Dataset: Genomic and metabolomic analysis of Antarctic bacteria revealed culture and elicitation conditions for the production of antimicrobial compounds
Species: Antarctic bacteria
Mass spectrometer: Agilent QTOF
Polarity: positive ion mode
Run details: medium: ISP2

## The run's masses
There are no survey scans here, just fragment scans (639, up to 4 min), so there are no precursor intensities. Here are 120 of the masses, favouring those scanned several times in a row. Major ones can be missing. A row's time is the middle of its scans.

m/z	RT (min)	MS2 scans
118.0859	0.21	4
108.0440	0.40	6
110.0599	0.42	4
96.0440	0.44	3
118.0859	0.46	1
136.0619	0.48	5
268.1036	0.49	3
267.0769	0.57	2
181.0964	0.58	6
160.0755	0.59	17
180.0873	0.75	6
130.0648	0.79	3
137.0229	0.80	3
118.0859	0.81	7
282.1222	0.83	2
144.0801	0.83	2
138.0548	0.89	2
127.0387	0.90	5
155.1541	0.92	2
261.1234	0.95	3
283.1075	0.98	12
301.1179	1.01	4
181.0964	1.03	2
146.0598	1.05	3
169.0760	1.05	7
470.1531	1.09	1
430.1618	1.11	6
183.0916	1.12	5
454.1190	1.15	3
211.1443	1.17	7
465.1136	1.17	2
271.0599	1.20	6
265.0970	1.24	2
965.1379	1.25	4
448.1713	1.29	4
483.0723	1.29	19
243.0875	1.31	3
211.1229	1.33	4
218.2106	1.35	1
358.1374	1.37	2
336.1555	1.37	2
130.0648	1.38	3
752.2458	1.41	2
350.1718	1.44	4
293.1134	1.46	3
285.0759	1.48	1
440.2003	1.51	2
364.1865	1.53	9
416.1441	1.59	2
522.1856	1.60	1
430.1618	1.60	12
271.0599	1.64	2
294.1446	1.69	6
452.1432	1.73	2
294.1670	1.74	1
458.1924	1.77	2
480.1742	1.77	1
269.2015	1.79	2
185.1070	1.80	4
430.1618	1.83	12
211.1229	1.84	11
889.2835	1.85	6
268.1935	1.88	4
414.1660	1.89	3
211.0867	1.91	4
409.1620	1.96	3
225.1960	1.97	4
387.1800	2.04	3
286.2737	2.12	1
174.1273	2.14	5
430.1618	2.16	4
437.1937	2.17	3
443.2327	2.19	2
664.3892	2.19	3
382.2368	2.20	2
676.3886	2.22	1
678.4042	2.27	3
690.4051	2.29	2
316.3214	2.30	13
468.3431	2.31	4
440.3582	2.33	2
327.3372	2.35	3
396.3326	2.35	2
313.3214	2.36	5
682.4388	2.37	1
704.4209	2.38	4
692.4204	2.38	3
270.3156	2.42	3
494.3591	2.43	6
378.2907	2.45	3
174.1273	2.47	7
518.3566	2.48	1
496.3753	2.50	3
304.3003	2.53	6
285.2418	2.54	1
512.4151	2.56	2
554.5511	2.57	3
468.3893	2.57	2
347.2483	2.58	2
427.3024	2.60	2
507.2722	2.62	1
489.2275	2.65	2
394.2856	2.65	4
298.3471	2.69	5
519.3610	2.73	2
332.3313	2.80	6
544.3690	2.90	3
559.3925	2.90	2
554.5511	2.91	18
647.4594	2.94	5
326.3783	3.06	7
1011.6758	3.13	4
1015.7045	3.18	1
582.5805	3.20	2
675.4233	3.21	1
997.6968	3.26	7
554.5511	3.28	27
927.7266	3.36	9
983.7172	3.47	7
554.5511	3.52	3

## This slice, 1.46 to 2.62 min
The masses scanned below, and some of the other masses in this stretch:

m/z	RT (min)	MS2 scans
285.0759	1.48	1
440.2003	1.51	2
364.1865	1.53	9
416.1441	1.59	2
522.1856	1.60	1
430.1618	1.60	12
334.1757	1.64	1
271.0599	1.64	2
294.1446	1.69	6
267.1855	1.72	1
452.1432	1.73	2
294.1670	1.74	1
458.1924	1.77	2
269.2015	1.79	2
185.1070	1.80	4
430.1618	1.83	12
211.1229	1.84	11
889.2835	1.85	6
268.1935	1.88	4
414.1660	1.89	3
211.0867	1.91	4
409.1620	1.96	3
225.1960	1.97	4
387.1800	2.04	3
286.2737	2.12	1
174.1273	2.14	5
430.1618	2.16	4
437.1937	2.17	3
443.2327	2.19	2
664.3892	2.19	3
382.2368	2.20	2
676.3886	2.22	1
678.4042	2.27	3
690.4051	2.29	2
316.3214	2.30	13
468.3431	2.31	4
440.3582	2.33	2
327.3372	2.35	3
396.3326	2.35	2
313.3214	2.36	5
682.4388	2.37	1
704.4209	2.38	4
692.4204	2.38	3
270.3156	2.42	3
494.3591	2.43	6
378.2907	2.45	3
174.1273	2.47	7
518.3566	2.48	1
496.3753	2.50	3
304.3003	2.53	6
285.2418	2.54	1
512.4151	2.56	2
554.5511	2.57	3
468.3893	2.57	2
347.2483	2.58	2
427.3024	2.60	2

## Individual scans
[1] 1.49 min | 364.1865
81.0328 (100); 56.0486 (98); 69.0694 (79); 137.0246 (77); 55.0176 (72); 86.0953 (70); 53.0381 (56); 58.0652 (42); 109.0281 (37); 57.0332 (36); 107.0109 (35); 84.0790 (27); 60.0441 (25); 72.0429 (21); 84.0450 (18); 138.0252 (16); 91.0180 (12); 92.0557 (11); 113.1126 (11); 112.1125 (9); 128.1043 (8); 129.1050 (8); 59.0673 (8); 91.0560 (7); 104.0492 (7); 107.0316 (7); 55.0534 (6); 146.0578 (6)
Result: Ranked ion formulas (unconfirmed): C23H26NO3+, score 0.10. Low-mass fragments fit 112.1125 C7H14N+, 86.0953 C5H12N+, 84.0790 C5H10N+, 84.0450 C4H6NO+, 72.0429 C3H6NO+, 69.0694 C5H9+, 60.0441 C2H6NO+, 58.0652 C3H8N+, 57.0332 C3H5O+, 56.0486 C3H6N+, 55.0534 C4H7+, 55.0176 C3H3O+.

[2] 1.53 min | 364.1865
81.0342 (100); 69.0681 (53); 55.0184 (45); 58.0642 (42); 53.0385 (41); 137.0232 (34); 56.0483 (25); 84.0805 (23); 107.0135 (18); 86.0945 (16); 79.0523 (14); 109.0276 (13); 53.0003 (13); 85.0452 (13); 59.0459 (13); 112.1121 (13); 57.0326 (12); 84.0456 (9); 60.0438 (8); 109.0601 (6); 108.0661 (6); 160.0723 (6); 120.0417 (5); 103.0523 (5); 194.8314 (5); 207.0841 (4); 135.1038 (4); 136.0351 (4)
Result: Ranked ion formulas (unconfirmed): C23H26NO3+, score 0.08. Low-mass fragments fit 112.1121 C7H14N+, 84.0805 C5H10N+, 84.0456 C4H6NO+, 69.0681 C5H9+, 60.0438 C2H6NO+, 58.0642 C3H8N+, 57.0326 C3H5O+, 56.0483 C3H6N+, 55.0184 C3H3O+, 53.0385 C4H5+.

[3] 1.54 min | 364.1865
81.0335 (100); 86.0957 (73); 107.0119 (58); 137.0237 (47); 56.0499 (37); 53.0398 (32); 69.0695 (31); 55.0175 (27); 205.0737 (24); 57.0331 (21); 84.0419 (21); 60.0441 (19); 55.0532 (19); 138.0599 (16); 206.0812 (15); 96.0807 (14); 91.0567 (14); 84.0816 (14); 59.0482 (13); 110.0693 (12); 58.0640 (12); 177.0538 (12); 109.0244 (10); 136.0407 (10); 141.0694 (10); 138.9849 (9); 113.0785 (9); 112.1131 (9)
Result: Ranked ion formulas (unconfirmed): C18H26N3O5+, score 0.08. Low-mass fragments fit 112.1131 C7H14N+, 96.0807 C6H10N+, 86.0957 C5H12N+, 84.0816 C5H10N+, 69.0695 C5H9+, 60.0441 C2H6NO+, 59.0482 C3H7O+, 58.0640 C3H8N+, 57.0331 C3H5O+, 56.0499 C3H6N+, 55.0532 C4H7+, 55.0175 C3H3O+, 53.0398 C4H5+.

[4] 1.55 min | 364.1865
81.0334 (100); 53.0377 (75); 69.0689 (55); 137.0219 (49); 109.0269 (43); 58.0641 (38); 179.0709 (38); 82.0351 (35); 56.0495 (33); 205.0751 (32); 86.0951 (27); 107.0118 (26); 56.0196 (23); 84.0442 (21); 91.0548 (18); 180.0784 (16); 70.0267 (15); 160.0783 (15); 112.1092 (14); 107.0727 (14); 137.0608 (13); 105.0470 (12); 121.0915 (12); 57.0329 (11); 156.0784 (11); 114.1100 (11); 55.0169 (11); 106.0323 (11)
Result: Low-mass fragments fit 91.0548 C7H7+, 86.0951 C5H12N+, 84.0442 C4H6NO+, 69.0689 C5H9+, 58.0641 C3H8N+, 57.0329 C3H5O+, 56.0495 C3H6N+, 55.0169 C3H3O+.

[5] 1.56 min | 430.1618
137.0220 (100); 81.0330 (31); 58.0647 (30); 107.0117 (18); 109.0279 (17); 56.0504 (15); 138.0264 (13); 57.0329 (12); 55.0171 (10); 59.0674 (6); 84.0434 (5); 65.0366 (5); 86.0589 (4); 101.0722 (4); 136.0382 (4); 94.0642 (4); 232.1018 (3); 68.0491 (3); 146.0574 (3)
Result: Ranked ion formulas (unconfirmed): C18H28N3O7S+, score 0.08. Low-mass fragments fit 58.0647 C3H8N+, 57.0329 C3H5O+, 56.0504 C3H6N+, 55.0171 C3H3O+.

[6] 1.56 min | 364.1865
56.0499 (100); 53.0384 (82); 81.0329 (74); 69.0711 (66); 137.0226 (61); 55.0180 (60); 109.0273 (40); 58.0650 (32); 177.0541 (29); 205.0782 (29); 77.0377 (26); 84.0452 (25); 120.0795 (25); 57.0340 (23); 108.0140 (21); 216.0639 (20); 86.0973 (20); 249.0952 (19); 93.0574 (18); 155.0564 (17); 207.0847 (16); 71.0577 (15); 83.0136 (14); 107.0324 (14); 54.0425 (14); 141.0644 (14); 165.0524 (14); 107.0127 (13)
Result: Ranked ion formulas (unconfirmed): C23H26NO3+, score 0.12. Low-mass fragments fit 107.0324 C3H7O4+, 86.0973 C5H12N+, 84.0452 C4H6NO+, 83.0136 C4H3O2+, 69.0711 C5H9+, 58.0650 C3H8N+, 57.0340 C3H5O+, 56.0499 C3H6N+, 55.0180 C3H3O+.

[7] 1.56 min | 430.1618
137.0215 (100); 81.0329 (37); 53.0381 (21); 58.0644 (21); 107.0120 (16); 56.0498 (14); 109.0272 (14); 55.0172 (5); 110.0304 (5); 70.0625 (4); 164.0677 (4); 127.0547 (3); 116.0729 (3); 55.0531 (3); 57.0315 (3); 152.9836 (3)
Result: Ranked ion formulas (unconfirmed): C18H28N3O7S+, score 0.09. Low-mass fragments fit 58.0644 C3H8N+, 56.0498 C3H6N+, 55.0172 C3H3O+.

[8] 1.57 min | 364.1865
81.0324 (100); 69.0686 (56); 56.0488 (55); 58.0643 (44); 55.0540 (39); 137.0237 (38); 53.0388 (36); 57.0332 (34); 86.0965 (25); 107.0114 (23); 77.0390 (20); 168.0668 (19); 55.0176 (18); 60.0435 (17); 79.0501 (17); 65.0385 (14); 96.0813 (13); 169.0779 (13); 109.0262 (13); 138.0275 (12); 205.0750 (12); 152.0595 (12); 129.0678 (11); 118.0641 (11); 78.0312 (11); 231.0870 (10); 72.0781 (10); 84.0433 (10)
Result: Best ion formula, uncertain: C18H26N3O5+. This ion alone may not settle the call. Confidence 0.52.
Fragment ions:
- m/z 53.0388 C4H5+
- m/z 55.0176 C3H3O+
- m/z 55.0540 C4H7+
- m/z 56.0488 C3H6N+
- m/z 57.0332 C3H5O+
- m/z 58.0643 C3H8N+
- m/z 60.0435 C2H6NO+
- m/z 65.0385 C5H5+
- m/z 69.0686 C5H9+
- m/z 77.0390 C6H5+
- m/z 81.0324 C5H5O+
- m/z 84.0433 C4H6NO+
- m/z 86.0965 C5H12N+
- m/z 96.0813 C6H10N+
- m/z 118.0641 C8H8N+
- m/z 137.0237 C7H5O3+

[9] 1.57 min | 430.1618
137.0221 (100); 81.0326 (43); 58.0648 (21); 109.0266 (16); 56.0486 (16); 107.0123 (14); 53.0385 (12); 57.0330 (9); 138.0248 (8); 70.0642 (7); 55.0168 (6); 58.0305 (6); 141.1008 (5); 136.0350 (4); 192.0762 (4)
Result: Low-mass fragments fit 70.0642 C4H8N+, 58.0648 C3H8N+, 57.0330 C3H5O+, 56.0486 C3H6N+, 55.0168 C3H3O+, 53.0385 C4H5+.

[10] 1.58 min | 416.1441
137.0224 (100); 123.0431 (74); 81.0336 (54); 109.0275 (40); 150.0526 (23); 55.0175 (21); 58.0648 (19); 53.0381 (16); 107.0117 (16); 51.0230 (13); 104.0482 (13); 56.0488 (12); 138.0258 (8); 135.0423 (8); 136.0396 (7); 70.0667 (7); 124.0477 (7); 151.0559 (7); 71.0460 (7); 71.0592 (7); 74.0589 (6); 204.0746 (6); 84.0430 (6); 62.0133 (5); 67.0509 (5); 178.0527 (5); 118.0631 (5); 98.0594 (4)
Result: Ranked ion formulas (unconfirmed): C20H22N3O7+, score 0.36. Low-mass fragments fit 74.0589 C3H8NO+, 71.0592 C3H7N2+, 58.0648 C3H8N+, 56.0488 C3H6N+, 55.0175 C3H3O+, 51.0230 C4H3+.

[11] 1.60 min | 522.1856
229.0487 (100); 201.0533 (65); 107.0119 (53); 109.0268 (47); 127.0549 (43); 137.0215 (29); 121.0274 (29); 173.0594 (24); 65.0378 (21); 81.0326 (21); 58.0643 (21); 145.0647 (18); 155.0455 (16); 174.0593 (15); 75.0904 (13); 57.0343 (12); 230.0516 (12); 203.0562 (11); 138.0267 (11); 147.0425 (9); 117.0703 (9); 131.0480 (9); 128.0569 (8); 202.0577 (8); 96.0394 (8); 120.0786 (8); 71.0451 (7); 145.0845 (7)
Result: Low-mass fragments fit 117.0703 C9H9+, 75.0904 C3H11N2+, 58.0643 C3H8N+, 57.0343 C3H5O+.

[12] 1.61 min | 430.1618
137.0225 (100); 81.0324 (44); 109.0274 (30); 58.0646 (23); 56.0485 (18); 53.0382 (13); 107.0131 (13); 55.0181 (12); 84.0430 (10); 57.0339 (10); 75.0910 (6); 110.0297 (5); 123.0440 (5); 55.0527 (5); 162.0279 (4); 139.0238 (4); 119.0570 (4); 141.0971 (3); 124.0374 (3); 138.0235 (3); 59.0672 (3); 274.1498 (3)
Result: Ranked ion formulas (unconfirmed): C18H28N3O7S+, score 0.10. Low-mass fragments fit 75.0910 C3H11N2+, 58.0646 C3H8N+, 57.0339 C3H5O+, 56.0485 C3H6N+, 55.0181 C3H3O+.

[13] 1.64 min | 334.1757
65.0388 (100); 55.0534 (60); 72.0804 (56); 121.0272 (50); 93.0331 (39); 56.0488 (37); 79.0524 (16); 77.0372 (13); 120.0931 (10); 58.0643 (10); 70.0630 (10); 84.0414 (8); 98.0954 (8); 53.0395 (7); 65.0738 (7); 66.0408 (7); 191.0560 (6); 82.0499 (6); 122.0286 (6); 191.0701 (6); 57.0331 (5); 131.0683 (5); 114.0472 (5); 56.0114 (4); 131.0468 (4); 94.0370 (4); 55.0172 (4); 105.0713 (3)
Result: Ranked ion formulas (unconfirmed): C15H29NO5P+, score 0.35; C17H24N3O4+, score 0.30. Low-mass fragments fit 98.0954 C6H12N+, 72.0804 C4H10N+, 65.0388 C5H5+, 58.0643 C3H8N+, 57.0331 C3H5O+, 56.0488 C3H6N+, 55.0534 C4H7+, 53.0395 C4H5+.

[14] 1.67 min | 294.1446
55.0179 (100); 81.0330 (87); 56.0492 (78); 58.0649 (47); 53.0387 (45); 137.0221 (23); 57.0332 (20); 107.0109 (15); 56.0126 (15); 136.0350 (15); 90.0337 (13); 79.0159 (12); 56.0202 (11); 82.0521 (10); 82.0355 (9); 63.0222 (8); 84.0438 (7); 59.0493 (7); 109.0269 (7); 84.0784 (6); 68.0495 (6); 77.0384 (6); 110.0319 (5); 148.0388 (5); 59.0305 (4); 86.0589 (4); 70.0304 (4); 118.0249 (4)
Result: Ranked ion formulas (unconfirmed): C12H25NO5P+, score 0.30; C14H20N3O4+, score 0.24. Low-mass fragments fit 90.0337 C6H4N+, 68.0495 C4H6N+, 59.0493 C3H7O+, 58.0649 C3H8N+, 57.0332 C3H5O+, 56.0492 C3H6N+, 56.0126 C2H2NO+, 55.0179 C3H3O+, 53.0387 C4H5+.

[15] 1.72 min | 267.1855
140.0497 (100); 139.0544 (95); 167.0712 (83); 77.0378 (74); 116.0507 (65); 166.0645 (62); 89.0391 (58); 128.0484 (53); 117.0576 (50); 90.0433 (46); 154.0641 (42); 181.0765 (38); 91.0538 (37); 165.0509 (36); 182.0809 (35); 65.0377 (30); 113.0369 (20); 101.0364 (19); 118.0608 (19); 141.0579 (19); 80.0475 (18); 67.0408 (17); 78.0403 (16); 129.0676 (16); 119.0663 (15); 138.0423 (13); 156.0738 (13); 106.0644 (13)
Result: Probably not a sample metabolite as such: calcium adduct ion, CaC14H29NO+. Confidence 0.55.

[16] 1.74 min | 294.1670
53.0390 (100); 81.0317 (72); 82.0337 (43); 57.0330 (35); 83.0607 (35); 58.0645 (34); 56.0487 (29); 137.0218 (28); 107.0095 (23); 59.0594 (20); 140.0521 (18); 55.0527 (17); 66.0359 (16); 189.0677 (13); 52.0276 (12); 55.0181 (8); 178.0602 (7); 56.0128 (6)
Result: Best ion formula, uncertain: C14H25NNaO4+. This ion alone may not settle the call. Confidence 0.78.
Fragment ions:
- m/z 53.0390 C4H5+
- m/z 55.0181 C3H3O+
- m/z 55.0527 C4H7+
- m/z 56.0128 C2H2NO+
- m/z 56.0487 C3H6N+
- m/z 57.0330 C3H5O+
- m/z 58.0645 C3H8N+
- m/z 107.0095 C4H4NaO2+

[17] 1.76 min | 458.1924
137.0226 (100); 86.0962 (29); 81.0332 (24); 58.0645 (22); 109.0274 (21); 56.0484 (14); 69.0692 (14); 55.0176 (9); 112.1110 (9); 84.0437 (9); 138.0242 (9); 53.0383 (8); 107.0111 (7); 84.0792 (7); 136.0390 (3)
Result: Ranked ion formulas (unconfirmed): C21H33NO8P+, score 0.36; C28H28NO5+, score 0.23. Low-mass fragments fit 112.1110 C7H14N+, 86.0962 C5H12N+, 84.0792 C5H10N+, 69.0692 C5H9+, 58.0645 C3H8N+, 56.0484 C3H6N+, 55.0176 C3H3O+.

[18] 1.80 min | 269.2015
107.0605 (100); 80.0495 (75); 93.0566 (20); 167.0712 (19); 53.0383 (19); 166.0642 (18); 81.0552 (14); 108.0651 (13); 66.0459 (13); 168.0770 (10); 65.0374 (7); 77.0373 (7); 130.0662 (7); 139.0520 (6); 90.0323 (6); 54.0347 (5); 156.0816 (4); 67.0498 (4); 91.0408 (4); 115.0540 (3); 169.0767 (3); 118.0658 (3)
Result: [M+H]+ of C18H24N2, probably 6PPD, CC(C)CC(C)Nc1ccc(Nc2ccccc2)cc1. Confidence 0.89. Likely class: Organonitrogen compounds.
Fragment ions:
- m/z 53.0383 C4H5+
- m/z 54.0347 C3H4N+
- m/z 65.0374 C5H5+
- m/z 77.0373 C6H5+ phenyl
- m/z 80.0495 C5H6N+
- m/z 90.0323 C6H4N+
- m/z 107.0605 C6H7N2+
- m/z 130.0662 C9H8N+
Candidates for C18H24N2 [M+H]+, with the chance of each:
- 6PPD, CC(C)CC(C)Nc1ccc(Nc2ccccc2)cc1 89%
- 4-N-hexan-2-yl-1-N-phenylbenzene-1,4-diamine, CCCCC(C)Nc1ccc(Nc2ccccc2)cc1 4%
- something else 7%

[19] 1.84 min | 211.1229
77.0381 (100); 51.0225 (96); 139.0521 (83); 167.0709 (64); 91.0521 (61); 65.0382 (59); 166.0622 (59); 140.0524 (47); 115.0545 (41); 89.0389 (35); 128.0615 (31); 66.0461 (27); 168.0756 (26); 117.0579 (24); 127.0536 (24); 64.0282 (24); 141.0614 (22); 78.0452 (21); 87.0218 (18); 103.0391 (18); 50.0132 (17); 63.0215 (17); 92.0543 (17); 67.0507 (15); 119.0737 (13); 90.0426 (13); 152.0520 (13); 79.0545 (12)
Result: Likely formula C14H14N2 ([M+H]+, ion C14H15N2+). Confidence 0.87.
Fragment ions:
- m/z 51.0225 C4H3+
- m/z 63.0215 C5H3+
- m/z 65.0382 C5H5+
- m/z 77.0381 C6H5+
- m/z 79.0545 C6H7+
- m/z 89.0389 C7H5+
- m/z 115.0545 C9H7+ (loss of C5H8N2)
- m/z 127.0536 C10H7+ (loss of C4H8N2)
- m/z 139.0521 C11H7+ (loss of C3H8N2)
Candidates for C14H14N2 [M+H]+, with the chance of each:
- N,N-diphenylaziridin-1-amine, c1ccc(N(c2ccccc2)N2CC2)cc1 7%
- 2-ethenyl-1,1-diphenylhydrazine, C=CNN(c1ccccc1)c1ccccc1 5%
- something else 88%

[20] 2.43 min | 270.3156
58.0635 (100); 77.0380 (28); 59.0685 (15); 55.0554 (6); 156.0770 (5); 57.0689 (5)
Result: Likely formula C18H40N ([M]+, ion C18H40N+). Confidence 0.79. Likely class: Organonitrogen compounds.
Fragment ions:
- m/z 55.0554 C4H7+
- m/z 57.0689 C4H9+
- m/z 58.0635 C3H8N+
Candidates, with the chance of each:
- Dimethyldioctylammonium, CCCCCCCC[N+](C)(C)CCCCCCCC as [M]+ 15%
- butyl-dodecyl-dimethylazanium, CCCCCCCCCCCC[N+](C)(C)CCCC as [M]+ 6%
- N,N-dimethylhexadecan-1-amine, CCCCCCCCCCCCCCCCN(C)C as [M+H]+ 6%
- something else 73%

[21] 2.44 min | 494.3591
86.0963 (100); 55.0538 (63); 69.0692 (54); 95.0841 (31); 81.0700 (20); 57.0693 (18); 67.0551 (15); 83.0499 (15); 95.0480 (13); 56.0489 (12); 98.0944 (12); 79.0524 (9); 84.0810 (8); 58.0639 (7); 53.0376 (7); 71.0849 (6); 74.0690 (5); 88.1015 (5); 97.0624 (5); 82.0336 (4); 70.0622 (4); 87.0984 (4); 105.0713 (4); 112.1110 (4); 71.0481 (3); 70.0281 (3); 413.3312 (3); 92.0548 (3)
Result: Ranked ion formulas (unconfirmed): C25H53NO6P+, score 0.41; C32H48NO3+, score 0.40. Low-mass fragments fit 86.0963 C5H12N+, 84.0810 C5H10N+, 81.0700 C6H9+, 71.0849 C5H11+, 69.0692 C5H9+, 67.0551 C5H7+, 58.0639 C3H8N+, 57.0693 C4H9+, 56.0489 C3H6N+, 55.0538 C4H7+.

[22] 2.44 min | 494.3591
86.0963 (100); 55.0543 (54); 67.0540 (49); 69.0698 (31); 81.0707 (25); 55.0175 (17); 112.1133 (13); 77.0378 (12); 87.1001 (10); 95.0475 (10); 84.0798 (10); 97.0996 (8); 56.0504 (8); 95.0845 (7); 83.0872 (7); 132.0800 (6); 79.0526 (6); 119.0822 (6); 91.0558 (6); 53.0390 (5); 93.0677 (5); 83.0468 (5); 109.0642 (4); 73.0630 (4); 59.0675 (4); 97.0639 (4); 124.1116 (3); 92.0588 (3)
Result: Ranked ion formulas (unconfirmed): C32H48NO3+, score 0.45; C25H53NO6P+, score 0.33. Low-mass fragments fit 112.1133 C7H14N+, 97.0996 C7H13+, 86.0963 C5H12N+, 84.0798 C5H10N+, 81.0707 C6H9+, 69.0698 C5H9+, 56.0504 C3H6N+, 55.0543 C4H7+, 55.0175 C3H3O+, 53.0390 C4H5+.

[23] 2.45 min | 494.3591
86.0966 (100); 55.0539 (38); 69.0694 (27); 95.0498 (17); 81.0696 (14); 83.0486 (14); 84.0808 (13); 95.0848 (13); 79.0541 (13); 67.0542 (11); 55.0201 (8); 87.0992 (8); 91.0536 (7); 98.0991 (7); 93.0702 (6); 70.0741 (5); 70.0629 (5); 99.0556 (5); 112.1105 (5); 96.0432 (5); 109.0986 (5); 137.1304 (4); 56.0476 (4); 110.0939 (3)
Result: Ranked ion formulas (unconfirmed): C25H53NO6P+, score 0.30; C32H48NO3+, score 0.26. Low-mass fragments fit 99.0556 C4H7N2O+, 93.0702 C7H9+, 86.0966 C5H12N+, 84.0808 C5H10N+, 79.0541 C6H7+, 69.0694 C5H9+, 67.0542 C5H7+, 55.0539 C4H7+.

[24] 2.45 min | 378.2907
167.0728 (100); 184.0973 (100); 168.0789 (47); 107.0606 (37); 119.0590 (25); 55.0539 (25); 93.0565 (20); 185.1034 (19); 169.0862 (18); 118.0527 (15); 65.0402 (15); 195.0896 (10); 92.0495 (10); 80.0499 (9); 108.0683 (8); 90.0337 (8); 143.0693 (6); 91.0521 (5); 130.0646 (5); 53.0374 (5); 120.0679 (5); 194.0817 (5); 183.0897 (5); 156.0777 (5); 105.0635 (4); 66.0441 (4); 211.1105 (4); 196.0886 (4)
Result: Low-mass fragments fit 92.0495 C6H6N+, 90.0337 C6H4N+, 80.0499 C5H6N+, 55.0539 C4H7+.

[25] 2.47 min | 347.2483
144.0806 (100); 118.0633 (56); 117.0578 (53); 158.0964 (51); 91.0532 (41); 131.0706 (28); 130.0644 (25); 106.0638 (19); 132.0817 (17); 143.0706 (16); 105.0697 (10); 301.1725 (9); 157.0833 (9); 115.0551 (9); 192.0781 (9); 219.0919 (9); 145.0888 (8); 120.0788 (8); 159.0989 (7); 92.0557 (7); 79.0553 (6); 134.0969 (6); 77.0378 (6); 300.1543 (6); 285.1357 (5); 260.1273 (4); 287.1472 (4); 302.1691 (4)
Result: Best ion formula, uncertain: C24H31N2+. Confidence 0.57.
Fragment ions:
- m/z 77.0378 C6H5+
- m/z 79.0553 C6H7+
- m/z 91.0532 C7H7+
- m/z 105.0697 C8H9+
- m/z 106.0638 C7H8N+
- m/z 115.0551 C9H7+
- m/z 118.0633 C8H8N+
- m/z 120.0788 C8H10N+
- m/z 130.0644 C9H8N+
- m/z 132.0817 C9H10N+
- m/z 134.0969 C9H12N+
- m/z 144.0806 C10H10N+
- m/z 158.0964 C11H12N+
- m/z 219.0919 C15H11N2+
Candidates for C24H30N2 [M+H]+, with the chance of each:
- CC1=CC(C)(C)Nc2ccc(C3(C)CC(C)(C)Nc4ccccc43)cc21 16%
- something else 84%

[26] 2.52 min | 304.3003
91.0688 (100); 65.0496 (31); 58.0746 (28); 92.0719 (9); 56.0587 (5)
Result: Composition C21H38N+; not identified further. Much of the strong signal is not assigned to this ion.

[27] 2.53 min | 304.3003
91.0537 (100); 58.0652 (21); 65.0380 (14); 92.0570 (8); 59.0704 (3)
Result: [M]+ of C21H38N; probably Benzododecinium, CCCCCCCCCCCC[N+](C)(C)Cc1ccccc1 or a near isomer. Confidence 0.90. Likely class: Benzene and substituted derivatives.
Fragment ions:
- m/z 58.0652 C3H8N+
- m/z 65.0380 C5H5+
- m/z 91.0537 C7H7+

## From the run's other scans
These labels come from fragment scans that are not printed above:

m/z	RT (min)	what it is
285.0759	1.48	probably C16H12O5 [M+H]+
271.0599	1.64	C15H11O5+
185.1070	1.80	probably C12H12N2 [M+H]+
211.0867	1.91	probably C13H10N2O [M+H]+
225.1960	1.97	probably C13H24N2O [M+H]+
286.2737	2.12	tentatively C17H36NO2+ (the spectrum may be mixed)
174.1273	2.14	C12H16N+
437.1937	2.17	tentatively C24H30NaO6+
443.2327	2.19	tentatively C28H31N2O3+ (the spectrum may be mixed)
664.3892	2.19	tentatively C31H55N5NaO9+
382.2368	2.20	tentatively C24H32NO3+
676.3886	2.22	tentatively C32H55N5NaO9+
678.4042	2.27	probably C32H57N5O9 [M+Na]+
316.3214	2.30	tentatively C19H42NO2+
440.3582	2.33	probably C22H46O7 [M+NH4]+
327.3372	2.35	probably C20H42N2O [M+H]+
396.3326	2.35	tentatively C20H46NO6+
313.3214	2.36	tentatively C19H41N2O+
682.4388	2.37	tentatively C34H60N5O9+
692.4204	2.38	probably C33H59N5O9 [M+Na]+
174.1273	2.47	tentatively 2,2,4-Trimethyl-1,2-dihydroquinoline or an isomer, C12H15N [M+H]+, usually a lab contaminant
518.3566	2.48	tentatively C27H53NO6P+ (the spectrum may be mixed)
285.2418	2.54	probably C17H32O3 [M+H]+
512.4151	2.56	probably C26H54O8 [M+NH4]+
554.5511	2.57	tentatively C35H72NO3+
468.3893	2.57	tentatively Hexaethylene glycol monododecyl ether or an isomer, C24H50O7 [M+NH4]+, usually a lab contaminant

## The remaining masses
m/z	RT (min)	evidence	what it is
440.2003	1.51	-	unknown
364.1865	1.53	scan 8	tentatively C18H26N3O5+
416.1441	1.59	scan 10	unknown
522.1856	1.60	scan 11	unknown
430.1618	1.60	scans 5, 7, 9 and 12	unknown
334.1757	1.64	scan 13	unknown
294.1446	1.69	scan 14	unknown
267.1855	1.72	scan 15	probably a calcium adduct ion
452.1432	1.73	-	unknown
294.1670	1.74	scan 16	tentatively C14H25NNaO4+
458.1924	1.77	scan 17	unknown
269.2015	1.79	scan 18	likely 6PPD, C18H24N2 [M+H]+, usually a lab contaminant
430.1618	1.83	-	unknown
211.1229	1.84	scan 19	probably C14H14N2 [M+H]+
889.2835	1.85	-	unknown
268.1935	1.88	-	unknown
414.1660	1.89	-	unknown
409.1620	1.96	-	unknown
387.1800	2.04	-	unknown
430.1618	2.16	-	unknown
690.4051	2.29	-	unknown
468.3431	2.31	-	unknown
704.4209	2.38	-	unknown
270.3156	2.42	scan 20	probably C18H40N [M]+
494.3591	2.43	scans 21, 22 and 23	unknown
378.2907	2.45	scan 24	unknown
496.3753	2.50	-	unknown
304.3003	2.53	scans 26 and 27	likely Benzododecinium or an isomer, C21H38N [M]+, usually a lab contaminant
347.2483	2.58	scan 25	tentatively C24H31N2+
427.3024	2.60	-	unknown